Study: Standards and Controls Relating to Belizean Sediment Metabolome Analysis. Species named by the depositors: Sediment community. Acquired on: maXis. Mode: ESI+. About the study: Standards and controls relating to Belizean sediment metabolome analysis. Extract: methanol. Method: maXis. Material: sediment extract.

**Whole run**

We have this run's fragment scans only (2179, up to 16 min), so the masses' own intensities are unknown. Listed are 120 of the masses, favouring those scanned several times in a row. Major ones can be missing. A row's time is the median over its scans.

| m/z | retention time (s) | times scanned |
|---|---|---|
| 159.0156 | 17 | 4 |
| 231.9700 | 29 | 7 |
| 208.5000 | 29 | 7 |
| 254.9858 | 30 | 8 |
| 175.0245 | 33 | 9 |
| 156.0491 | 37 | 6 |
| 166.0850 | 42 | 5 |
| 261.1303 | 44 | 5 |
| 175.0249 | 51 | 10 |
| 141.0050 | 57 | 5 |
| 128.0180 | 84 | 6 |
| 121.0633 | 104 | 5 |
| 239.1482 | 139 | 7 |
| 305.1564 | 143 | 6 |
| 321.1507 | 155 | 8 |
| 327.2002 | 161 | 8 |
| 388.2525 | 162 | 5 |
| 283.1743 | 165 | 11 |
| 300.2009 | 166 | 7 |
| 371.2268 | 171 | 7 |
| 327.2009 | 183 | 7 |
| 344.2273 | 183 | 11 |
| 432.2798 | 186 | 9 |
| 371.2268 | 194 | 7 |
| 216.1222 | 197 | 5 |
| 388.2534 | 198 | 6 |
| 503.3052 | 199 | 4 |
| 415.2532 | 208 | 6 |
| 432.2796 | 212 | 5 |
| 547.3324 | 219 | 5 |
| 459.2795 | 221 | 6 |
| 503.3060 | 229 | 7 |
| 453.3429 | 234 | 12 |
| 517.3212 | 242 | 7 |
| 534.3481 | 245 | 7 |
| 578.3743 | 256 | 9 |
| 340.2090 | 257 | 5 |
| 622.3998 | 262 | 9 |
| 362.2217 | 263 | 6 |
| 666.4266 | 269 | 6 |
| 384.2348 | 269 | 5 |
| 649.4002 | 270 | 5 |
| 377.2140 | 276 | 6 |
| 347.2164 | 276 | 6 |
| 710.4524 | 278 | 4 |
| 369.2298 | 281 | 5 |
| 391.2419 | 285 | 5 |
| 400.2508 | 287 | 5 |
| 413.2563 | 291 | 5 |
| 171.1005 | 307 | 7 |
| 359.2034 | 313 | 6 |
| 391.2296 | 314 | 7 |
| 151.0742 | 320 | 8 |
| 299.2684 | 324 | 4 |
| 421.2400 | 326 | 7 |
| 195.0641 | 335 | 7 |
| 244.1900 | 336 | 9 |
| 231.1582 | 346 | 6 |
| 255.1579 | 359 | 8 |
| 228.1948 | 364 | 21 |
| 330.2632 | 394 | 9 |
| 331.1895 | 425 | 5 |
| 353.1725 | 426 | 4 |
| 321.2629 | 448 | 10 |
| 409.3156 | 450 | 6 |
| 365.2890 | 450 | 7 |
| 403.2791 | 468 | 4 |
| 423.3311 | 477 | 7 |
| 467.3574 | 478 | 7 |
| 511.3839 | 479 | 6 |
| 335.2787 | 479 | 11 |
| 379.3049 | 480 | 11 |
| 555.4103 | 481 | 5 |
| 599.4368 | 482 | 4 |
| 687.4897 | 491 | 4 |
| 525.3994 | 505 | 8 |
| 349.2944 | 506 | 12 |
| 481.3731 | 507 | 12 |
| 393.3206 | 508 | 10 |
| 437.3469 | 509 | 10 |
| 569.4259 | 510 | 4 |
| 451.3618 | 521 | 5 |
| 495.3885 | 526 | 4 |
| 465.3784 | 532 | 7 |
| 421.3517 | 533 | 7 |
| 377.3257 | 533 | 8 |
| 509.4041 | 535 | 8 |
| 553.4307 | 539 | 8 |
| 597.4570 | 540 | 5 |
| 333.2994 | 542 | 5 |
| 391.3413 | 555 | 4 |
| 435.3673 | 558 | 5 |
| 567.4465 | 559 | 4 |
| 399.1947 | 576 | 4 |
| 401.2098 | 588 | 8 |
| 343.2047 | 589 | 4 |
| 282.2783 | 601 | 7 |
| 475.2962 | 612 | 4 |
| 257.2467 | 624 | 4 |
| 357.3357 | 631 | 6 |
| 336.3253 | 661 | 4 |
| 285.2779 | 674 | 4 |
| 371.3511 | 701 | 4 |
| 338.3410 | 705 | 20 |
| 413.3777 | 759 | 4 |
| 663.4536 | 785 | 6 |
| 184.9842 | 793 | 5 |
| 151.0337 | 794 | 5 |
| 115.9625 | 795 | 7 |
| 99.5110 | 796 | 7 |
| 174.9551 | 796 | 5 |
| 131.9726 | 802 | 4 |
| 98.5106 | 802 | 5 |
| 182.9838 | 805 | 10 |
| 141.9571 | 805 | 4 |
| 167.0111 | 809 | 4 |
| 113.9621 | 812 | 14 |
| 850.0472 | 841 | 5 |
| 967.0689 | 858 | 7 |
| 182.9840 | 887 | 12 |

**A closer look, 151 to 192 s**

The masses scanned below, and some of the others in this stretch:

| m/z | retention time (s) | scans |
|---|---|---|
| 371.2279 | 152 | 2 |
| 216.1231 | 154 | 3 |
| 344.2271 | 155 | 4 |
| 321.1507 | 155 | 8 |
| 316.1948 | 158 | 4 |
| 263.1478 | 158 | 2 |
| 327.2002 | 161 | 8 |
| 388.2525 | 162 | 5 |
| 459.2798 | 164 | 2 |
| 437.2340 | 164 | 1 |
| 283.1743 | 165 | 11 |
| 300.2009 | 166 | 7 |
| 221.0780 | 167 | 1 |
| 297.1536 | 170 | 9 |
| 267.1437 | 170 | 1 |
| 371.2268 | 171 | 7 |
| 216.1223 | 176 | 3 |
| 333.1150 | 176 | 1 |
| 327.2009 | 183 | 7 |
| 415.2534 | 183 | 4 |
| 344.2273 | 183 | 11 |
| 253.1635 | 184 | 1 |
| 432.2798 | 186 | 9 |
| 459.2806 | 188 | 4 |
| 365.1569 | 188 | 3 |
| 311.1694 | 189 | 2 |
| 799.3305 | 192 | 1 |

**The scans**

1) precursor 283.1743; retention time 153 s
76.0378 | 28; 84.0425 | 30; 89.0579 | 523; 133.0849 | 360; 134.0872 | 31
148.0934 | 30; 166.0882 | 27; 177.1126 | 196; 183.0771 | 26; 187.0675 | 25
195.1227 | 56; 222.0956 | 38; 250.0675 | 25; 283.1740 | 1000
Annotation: The ion is C12H27O7+. This scan alone may not settle the call.

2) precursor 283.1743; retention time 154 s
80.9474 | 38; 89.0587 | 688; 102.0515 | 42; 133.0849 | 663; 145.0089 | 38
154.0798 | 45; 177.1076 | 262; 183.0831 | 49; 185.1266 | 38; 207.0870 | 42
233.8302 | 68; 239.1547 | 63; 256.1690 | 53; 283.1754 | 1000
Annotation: Fragments with one fitting formula: 133.0849 C6H13O3+, 89.0587 C4H9O2+.

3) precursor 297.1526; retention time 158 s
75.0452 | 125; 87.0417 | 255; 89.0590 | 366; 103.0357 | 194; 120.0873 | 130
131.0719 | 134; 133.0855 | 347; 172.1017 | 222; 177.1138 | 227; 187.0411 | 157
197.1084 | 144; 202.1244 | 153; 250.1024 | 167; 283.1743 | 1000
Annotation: Fragments with one fitting formula: 133.0855 C6H13O3+, 89.0590 C4H9O2+.

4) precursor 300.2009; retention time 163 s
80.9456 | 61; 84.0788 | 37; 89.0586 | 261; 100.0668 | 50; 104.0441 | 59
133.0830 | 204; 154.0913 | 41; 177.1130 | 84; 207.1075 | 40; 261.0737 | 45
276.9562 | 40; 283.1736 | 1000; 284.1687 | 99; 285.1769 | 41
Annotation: Tentatively Hexaethylene glycol, OCCOCCOCCOCCOCCOCCO (C12H26O7, [M+NH4]+). Confidence 0.57.
Annotated peaks:
- m/z 284.1687 C11H26NO7+ loss of CH4
- m/z 283.1736 C12H27O7+ loss of NH3
- m/z 89.0586 C4H9O2+
Structure candidates for C12H26O7 [M+NH4]+, most likely first:
- Hexaethylene glycol, OCCOCCOCCOCCOCCOCCO, p=57%
- none of these, p=43%

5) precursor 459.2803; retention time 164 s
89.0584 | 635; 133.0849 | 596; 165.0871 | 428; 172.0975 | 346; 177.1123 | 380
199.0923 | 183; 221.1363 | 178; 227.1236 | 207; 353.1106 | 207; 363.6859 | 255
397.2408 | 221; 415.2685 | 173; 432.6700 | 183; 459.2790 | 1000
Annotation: Tentatively decaethylene glycol, OCCOCCOCCOCCOCCOCCOCCOCCOCCOCCO (C20H42O11, [M+H]+). Some main peaks are unassigned, so the spectrum may be mixed.

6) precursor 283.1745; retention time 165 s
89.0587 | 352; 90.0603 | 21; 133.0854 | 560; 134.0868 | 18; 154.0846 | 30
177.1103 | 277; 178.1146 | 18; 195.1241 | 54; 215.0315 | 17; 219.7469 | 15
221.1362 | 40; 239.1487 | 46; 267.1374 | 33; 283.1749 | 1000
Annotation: Appears at about the same time as scan 4, and the two masses fit one molecule, C12H26O7, as [M+NH4]+ there and [M+H]+ here. Without that clue: Ranked ion formulas (unconfirmed): C12H27O7+, score 0.77. Top candidate: [M+H]+ of C12H26O7. Assuming C12H27O7+: assigned ions: 221.1362 C10H21O5+, 177.1103 C8H17O4+, 133.0854 C6H13O3+, 89.0587 C4H9O2+. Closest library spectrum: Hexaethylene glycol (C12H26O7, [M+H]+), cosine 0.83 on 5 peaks; too weak to name it.

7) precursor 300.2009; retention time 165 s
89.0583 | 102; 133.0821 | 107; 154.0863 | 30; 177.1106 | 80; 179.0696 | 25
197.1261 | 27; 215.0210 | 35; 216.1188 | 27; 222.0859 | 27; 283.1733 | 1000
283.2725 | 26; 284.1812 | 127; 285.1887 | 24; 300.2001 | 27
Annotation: Tentatively Hexaethylene glycol, OCCOCCOCCOCCOCCOCCO (C12H26O7, [M+NH4]+). Confidence 0.57.
Annotated peaks:
- m/z 300.2001 C12H30NO7+ (precursor)
- m/z 283.1733 C12H27O7+ loss of NH3
- m/z 89.0583 C4H9O2+

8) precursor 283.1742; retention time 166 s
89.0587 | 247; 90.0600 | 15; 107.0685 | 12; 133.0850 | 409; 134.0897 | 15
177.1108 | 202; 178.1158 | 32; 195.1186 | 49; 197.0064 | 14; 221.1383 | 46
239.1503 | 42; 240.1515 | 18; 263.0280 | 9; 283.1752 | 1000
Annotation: Comes out with scan 4, and the two masses fit one molecule, C12H26O7, as [M+NH4]+ there and [M+H]+ here. Without that clue: Ranked ion formulas (unconfirmed): C12H27O7+, score 0.59. Top candidate: [M+H]+ of C12H26O7. Assuming C12H27O7+: assigned ions: 177.1108 C8H17O4+, 133.0850 C6H13O3+, 89.0587 C4H9O2+. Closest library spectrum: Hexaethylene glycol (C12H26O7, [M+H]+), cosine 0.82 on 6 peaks; too weak to name it.

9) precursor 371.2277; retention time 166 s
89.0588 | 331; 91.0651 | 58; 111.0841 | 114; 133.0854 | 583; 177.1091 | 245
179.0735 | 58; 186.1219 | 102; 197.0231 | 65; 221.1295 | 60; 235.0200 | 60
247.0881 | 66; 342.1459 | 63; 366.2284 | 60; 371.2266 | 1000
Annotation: The ion is C16H35O9+. This scan alone may not settle the call. Confidence 0.93.
Annotated peaks:
- m/z 371.2266 C16H35O9+ (precursor)
- m/z 133.0854 C6H13O3+
- m/z 89.0588 C4H9O2+

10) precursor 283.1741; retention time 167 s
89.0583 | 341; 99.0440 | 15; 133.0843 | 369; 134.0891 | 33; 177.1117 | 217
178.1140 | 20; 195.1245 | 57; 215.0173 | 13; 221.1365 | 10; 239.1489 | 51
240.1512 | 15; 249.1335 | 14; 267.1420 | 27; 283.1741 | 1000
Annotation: Appears at about the same time as scan 4, and together they fit one molecule, C12H26O7, as [M+NH4]+ there and [M+H]+ here. Level 2: Hexaethylene glycol | C12H26O7 | [M+H]+ | C(O)COCCOCCOCCOCCOCCO No standard was run, so an isomer is possible.
Annotated peaks:
- m/z 283.1741 C12H27O7+ (precursor)
- m/z 177.1117 C8H17O4+ (piece *CCOCCOCCOCCO)
- m/z 133.0843 C6H13O3+ (piece *CCOCCOCCO)
- m/z 89.0583 C4H9O2+ (piece *CCOCCO)

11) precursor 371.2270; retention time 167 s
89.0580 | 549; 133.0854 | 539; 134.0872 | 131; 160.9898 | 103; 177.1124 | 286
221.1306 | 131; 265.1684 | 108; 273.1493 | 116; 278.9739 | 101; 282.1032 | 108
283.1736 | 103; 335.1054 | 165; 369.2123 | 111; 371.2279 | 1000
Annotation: Fragments with one fitting formula: 133.0854 C6H13O3+.

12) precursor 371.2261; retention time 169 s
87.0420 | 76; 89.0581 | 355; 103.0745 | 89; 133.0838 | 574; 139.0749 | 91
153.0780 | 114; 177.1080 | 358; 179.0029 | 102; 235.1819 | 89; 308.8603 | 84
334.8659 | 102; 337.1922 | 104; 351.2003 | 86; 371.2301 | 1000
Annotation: Fragments with one fitting formula: 139.0749 C8H11O2+, 103.0745 C5H11O2+.

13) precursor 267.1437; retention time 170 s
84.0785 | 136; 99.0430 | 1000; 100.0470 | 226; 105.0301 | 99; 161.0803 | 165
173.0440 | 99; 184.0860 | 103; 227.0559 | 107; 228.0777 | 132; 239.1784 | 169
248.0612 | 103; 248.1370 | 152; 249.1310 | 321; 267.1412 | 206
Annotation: Best ion formula, uncertain: C11H23O7+. Confidence 0.65.
Annotated peaks:
- m/z 267.1412 C11H23O7+ (precursor)
- m/z 249.1310 C11H21O6+ loss of H2O
- m/z 161.0803 C7H13O4+
- m/z 99.0430 C5H7O2+
Structure candidates for C11H22O7 [M+H]+, most likely first:
- 2-[2-(2-hydroxyethoxy)ethoxy]ethyl 4,5-dihydroxypentanoate, O=C(CCC(O)CO)OCCOCCOCCO, p=29%
- CC(C)(C)C(=O)OCC(O)C(O)C(O)C(O)CO, p=5%
- none of these, p=66%

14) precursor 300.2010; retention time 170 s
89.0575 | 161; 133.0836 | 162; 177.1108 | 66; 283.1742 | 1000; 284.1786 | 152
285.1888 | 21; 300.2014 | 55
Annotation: Appears at about the same time as scan 10, and together they fit one molecule, C12H26O7, as [M+H]+ there and [M+NH4]+ here. The ion is then C12H30NO7+.
Annotated peaks:
- m/z 300.2014 C12H30NO7+ (precursor)
- m/z 283.1742 C12H27O7+ loss of NH3

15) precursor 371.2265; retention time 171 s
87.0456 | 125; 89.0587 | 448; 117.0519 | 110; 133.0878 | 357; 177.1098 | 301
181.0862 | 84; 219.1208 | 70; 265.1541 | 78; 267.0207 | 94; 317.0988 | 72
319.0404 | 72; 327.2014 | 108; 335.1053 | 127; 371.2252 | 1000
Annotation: Best ion formula, uncertain: C16H35O9+.

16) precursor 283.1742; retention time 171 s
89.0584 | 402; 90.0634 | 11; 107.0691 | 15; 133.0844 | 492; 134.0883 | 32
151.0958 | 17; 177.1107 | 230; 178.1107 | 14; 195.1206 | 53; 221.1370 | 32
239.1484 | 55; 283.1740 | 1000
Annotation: Elutes with scan 4, and the two masses fit one molecule, C12H26O7, as [M+NH4]+ there and [M+H]+ here. [M+H]+ of Hexaethylene glycol (C12H26O7); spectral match. OCCOCCOCCOCCOCCOCCO Isomers are not excluded.
Annotated peaks:
- m/z 283.1740 C12H27O7+ (precursor)
- m/z 195.1206 C8H19O5+ (piece *OCCOCCOCCOCCO)
- m/z 177.1107 C8H17O4+ (piece *CCOCCOCCOCCO)
- m/z 151.0958 C6H15O4+ (piece *OCCOCCOCCO)
- m/z 133.0844 C6H13O3+ (piece *CCOCCOCCO)
- m/z 89.0584 C4H9O2+ (piece *CCOCCO)

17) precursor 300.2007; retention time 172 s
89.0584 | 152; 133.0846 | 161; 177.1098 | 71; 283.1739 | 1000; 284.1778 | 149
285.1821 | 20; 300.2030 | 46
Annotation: Elutes with scan 10, and the two masses fit one molecule, C12H26O7, as [M+H]+ there and [M+NH4]+ here. C12H26O7, seen as [M+NH4]+; assigned to Hexaethylene glycol, OCCOCCOCCOCCOCCOCCO. Confidence 0.96. Likely class: Organooxygen compounds.
Annotated peaks:
- m/z 300.2030 C12H30NO7+ (precursor)
- m/z 283.1739 C12H27O7+ loss of NH3
- m/z 133.0846 C6H13O3+ (piece *CCOCCOCCO)
- m/z 89.0584 C4H9O2+ (piece *CCOCCO)
Structure candidates for C12H26O7 [M+NH4]+, most likely first:
- Hexaethylene glycol, OCCOCCOCCOCCOCCOCCO, p=96%
- none of these, p=4%

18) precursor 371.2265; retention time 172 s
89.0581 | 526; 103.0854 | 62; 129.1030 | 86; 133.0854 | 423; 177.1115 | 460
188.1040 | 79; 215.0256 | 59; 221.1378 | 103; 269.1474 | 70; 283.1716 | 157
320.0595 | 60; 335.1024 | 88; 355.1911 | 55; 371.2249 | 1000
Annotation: Fragments with one fitting formula: 133.0854 C6H13O3+, 103.0854 C4H11N2O+.

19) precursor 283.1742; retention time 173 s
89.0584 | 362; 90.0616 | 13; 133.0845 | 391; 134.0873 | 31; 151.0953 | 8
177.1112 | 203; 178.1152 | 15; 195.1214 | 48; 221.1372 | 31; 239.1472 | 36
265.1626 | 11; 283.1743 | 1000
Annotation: Elutes with scan 4, and together they fit one molecule, C12H26O7, as [M+NH4]+ there and [M+H]+ here. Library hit: Hexaethylene glycol; C12H26O7; [M+H]+; C(COCCOCCO)OCCOCCOCCO.
Annotated peaks:
- m/z 283.1743 C12H27O7+ (precursor)
- m/z 239.1472 C10H23O6+ loss of C2H4O
- m/z 195.1214 C8H19O5+ (piece *OCCOCCOCCOCCO)
- m/z 177.1112 C8H17O4+ (piece *CCOCCOCCOCCO)
- m/z 151.0953 C6H15O4+ (piece *OCCOCCOCCO)
- m/z 133.0845 C6H13O3+ (piece *CCOCCOCCO)
- m/z 89.0584 C4H9O2+ (piece *CCOCCO)

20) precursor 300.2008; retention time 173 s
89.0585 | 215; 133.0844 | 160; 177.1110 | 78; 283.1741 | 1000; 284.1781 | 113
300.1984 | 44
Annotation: Comes out with scan 10, and together they fit one molecule, C12H26O7, as [M+H]+ there and [M+NH4]+ here. C12H26O7, seen as [M+NH4]+; assigned to Hexaethylene glycol, OCCOCCOCCOCCOCCOCCO. Confidence 0.96.
Annotated peaks:
- m/z 300.1984 C12H30NO7+ (precursor)
- m/z 283.1741 C12H27O7+ loss of NH3
- m/z 133.0844 C6H13O3+ (piece *CCOCCOCCO)
- m/z 89.0585 C4H9O2+ (piece *CCOCCO)
Structure candidates for C12H26O7 [M+NH4]+, most likely first:
- Hexaethylene glycol, OCCOCCOCCOCCOCCOCCO, p=96%
- none of these, p=4%

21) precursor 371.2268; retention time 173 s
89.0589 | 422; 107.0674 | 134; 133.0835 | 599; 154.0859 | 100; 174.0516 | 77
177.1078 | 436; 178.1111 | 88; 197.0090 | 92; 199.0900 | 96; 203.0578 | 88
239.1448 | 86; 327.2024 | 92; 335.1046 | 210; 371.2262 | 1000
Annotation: The ion is C16H35O9+.

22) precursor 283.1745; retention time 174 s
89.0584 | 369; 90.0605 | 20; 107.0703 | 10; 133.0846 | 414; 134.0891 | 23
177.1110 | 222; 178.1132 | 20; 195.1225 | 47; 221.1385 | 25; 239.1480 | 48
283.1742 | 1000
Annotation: Appears at about the same time as scan 4, and the two masses fit one molecule, C12H26O7, as [M+NH4]+ there and [M+H]+ here. Neutral formula C12H26O7 ([M+H]+); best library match Hexaethylene glycol, SMILES OCCOCCOCCOCCOCCOCCO. Regioisomers cannot be ruled out by MS2. (Organic oxygen compounds > Organooxygen compounds).
Annotated peaks:
- m/z 283.1742 C12H27O7+ (precursor)
- m/z 239.1480 C10H23O6+ loss of C2H4O
- m/z 177.1110 C8H17O4+ (piece *CCOCCOCCOCCO)
- m/z 133.0846 C6H13O3+ (piece *CCOCCOCCO)
- m/z 89.0584 C4H9O2+ (piece *CCOCCO)

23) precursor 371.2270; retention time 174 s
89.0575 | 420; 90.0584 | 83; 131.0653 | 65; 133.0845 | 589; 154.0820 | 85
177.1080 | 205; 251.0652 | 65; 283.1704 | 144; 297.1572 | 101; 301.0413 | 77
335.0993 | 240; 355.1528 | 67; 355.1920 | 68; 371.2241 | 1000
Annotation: The ion is C16H35O9+.

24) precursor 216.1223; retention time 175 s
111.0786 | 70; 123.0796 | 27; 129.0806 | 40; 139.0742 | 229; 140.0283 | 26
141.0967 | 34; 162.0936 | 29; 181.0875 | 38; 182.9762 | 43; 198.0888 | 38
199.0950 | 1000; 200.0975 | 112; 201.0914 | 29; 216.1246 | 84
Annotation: Best ion formula, uncertain: C10H18NO4+. This ion alone may not settle the call. Confidence 0.85.
Annotated peaks:
- m/z 199.0950 C10H15O4+ loss of NH3
- m/z 139.0742 C8H11O2+ loss of C2H7NO2

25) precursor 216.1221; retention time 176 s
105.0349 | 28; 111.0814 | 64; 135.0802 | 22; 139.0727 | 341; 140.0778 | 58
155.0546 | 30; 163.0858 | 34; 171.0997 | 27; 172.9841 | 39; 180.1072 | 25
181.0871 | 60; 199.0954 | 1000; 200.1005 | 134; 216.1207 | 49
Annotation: Best ion formula, uncertain: C10H18NO4+. This ion alone may not settle the call. Confidence 0.77.
Annotated peaks:
- m/z 216.1207 C10H18NO4+ (precursor)
- m/z 199.0954 C10H15O4+ loss of NH3

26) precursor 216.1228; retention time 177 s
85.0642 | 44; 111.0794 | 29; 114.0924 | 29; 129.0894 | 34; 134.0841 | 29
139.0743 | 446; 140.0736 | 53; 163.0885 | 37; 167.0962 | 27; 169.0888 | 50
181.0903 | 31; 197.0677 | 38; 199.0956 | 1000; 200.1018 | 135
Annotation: The ion is C10H18NO4+. This ion alone may not settle the call. Confidence 0.90.
Annotated peaks:
- m/z 199.0956 C10H15O4+ loss of NH3
- m/z 139.0743 C8H11O2+ loss of C2H7NO2
- m/z 85.0642 C5H9O+

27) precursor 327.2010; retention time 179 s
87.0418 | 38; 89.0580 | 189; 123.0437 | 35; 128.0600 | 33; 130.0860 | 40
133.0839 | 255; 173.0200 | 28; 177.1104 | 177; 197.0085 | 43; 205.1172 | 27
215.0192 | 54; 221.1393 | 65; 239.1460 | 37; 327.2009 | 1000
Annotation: The ion is C14H31O8+.

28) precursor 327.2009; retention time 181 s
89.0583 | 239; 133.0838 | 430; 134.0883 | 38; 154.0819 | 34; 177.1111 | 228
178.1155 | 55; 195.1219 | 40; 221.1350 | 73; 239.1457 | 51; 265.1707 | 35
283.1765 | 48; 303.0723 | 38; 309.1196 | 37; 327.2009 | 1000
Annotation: The ion is C14H31O8+. This scan alone may not settle the call.

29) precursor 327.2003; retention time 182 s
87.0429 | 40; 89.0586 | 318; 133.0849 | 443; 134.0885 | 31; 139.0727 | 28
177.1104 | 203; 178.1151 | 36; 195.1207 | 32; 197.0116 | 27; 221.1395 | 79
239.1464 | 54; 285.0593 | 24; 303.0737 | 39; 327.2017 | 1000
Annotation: Ranked ion formulas (unconfirmed): C14H31O8+, score 0.63. Top candidate: [M+H]+ of C14H30O8. Assuming C14H31O8+: assigned ions: 239.1464 C10H23O6+, 195.1207 C8H19O5+, 177.1104 C8H17O4+, 133.0849 C6H13O3+, 89.0586 C4H9O2+, 87.0429 C4H7O2+.

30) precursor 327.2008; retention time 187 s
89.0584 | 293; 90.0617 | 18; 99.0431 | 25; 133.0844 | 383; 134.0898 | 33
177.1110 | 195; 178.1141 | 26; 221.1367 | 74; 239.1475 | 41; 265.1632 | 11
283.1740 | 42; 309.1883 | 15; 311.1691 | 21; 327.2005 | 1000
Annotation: The ion is C14H31O8+. Confidence 1.00.
Annotated peaks:
- m/z 327.2005 C14H31O8+ (precursor)
- m/z 311.1691 C13H27O8+ loss of CH4
- m/z 309.1883 C14H29O7+ loss of H2O
- m/z 283.1740 C12H27O7+ loss of C2H4O
- m/z 239.1475 C10H23O6+ loss of C4H8O2
- m/z 221.1367 C10H21O5+
- m/z 177.1110 C8H17O4+
- m/z 133.0844 C6H13O3+
- m/z 99.0431 C5H7O2+
- m/z 89.0584 C4H9O2+

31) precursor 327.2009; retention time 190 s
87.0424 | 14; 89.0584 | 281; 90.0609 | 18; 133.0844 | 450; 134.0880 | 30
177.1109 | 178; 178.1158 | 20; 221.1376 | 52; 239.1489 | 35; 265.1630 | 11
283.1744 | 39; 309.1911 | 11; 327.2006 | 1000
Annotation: The ion is C14H31O8+. Confidence 1.00. Likely class: Organooxygen compounds.
Annotated peaks:
- m/z 327.2006 C14H31O8+ (precursor)
- m/z 283.1744 C12H27O7+ loss of C2H4O
- m/z 221.1376 C10H21O5+
- m/z 177.1109 C8H17O4+
- m/z 133.0844 C6H13O3+
- m/z 89.0584 C4H9O2+

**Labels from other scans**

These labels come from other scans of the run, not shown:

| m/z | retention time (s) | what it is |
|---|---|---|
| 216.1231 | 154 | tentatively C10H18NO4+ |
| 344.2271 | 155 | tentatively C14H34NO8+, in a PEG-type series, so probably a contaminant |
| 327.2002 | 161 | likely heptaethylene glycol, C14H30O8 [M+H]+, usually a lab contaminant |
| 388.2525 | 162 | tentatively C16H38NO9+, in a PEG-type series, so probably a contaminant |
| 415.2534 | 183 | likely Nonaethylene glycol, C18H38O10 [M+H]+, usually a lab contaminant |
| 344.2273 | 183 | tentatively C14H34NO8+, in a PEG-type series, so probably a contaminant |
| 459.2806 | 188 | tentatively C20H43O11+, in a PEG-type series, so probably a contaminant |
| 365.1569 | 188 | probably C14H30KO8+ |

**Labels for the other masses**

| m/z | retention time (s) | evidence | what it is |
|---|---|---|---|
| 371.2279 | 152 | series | likely a PEG-type polymer or detergent, one of a series with steps of C2H4O |
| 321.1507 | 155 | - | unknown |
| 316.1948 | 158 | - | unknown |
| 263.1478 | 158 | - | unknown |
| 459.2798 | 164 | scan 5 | tentatively decaethylene glycol, C20H42O11 [M+H]+ (the spectrum may be mixed), usually a lab contaminant |
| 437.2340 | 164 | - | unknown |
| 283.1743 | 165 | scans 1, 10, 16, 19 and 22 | putatively Hexaethylene glycol, C12H26O7 [M+H]+, usually a lab contaminant |
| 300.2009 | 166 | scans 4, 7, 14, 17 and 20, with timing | probably [M+NH4]+ of the molecule that gives 283.1743 (putatively Hexaethylene glycol), usually a lab contaminant |
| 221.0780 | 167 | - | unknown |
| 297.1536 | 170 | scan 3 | unknown |
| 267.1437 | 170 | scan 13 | tentatively C11H23O7+ |
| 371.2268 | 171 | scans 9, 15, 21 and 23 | probably C16H35O9+, in a PEG-type series, so probably a contaminant |
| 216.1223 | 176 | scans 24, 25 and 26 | tentatively C10H18NO4+ |
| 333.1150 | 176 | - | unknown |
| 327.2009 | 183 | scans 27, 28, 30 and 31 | probably C14H31O8+, in a PEG-type series, so probably a contaminant |
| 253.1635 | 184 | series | likely a PEG-type polymer or detergent, one of a series with steps of C2H4O |
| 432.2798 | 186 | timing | probably [M+NH4]+ of the molecule that gives 415.2534 (likely Nonaethylene glycol), usually a lab contaminant |
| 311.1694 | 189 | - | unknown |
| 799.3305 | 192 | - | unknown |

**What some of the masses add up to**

- At 165 s, 2 masses probably come from one molecule, putatively Hexaethylene glycol (C12H26O7), usually a lab contaminant: 283.1743 [M+H]+ and 300.2009 [M+NH4]+.
- At 183 s, 2 masses probably come from one molecule, likely Nonaethylene glycol (C18H38O10), usually a lab contaminant: 415.2534 [M+H]+ and 432.2798 [M+NH4]+.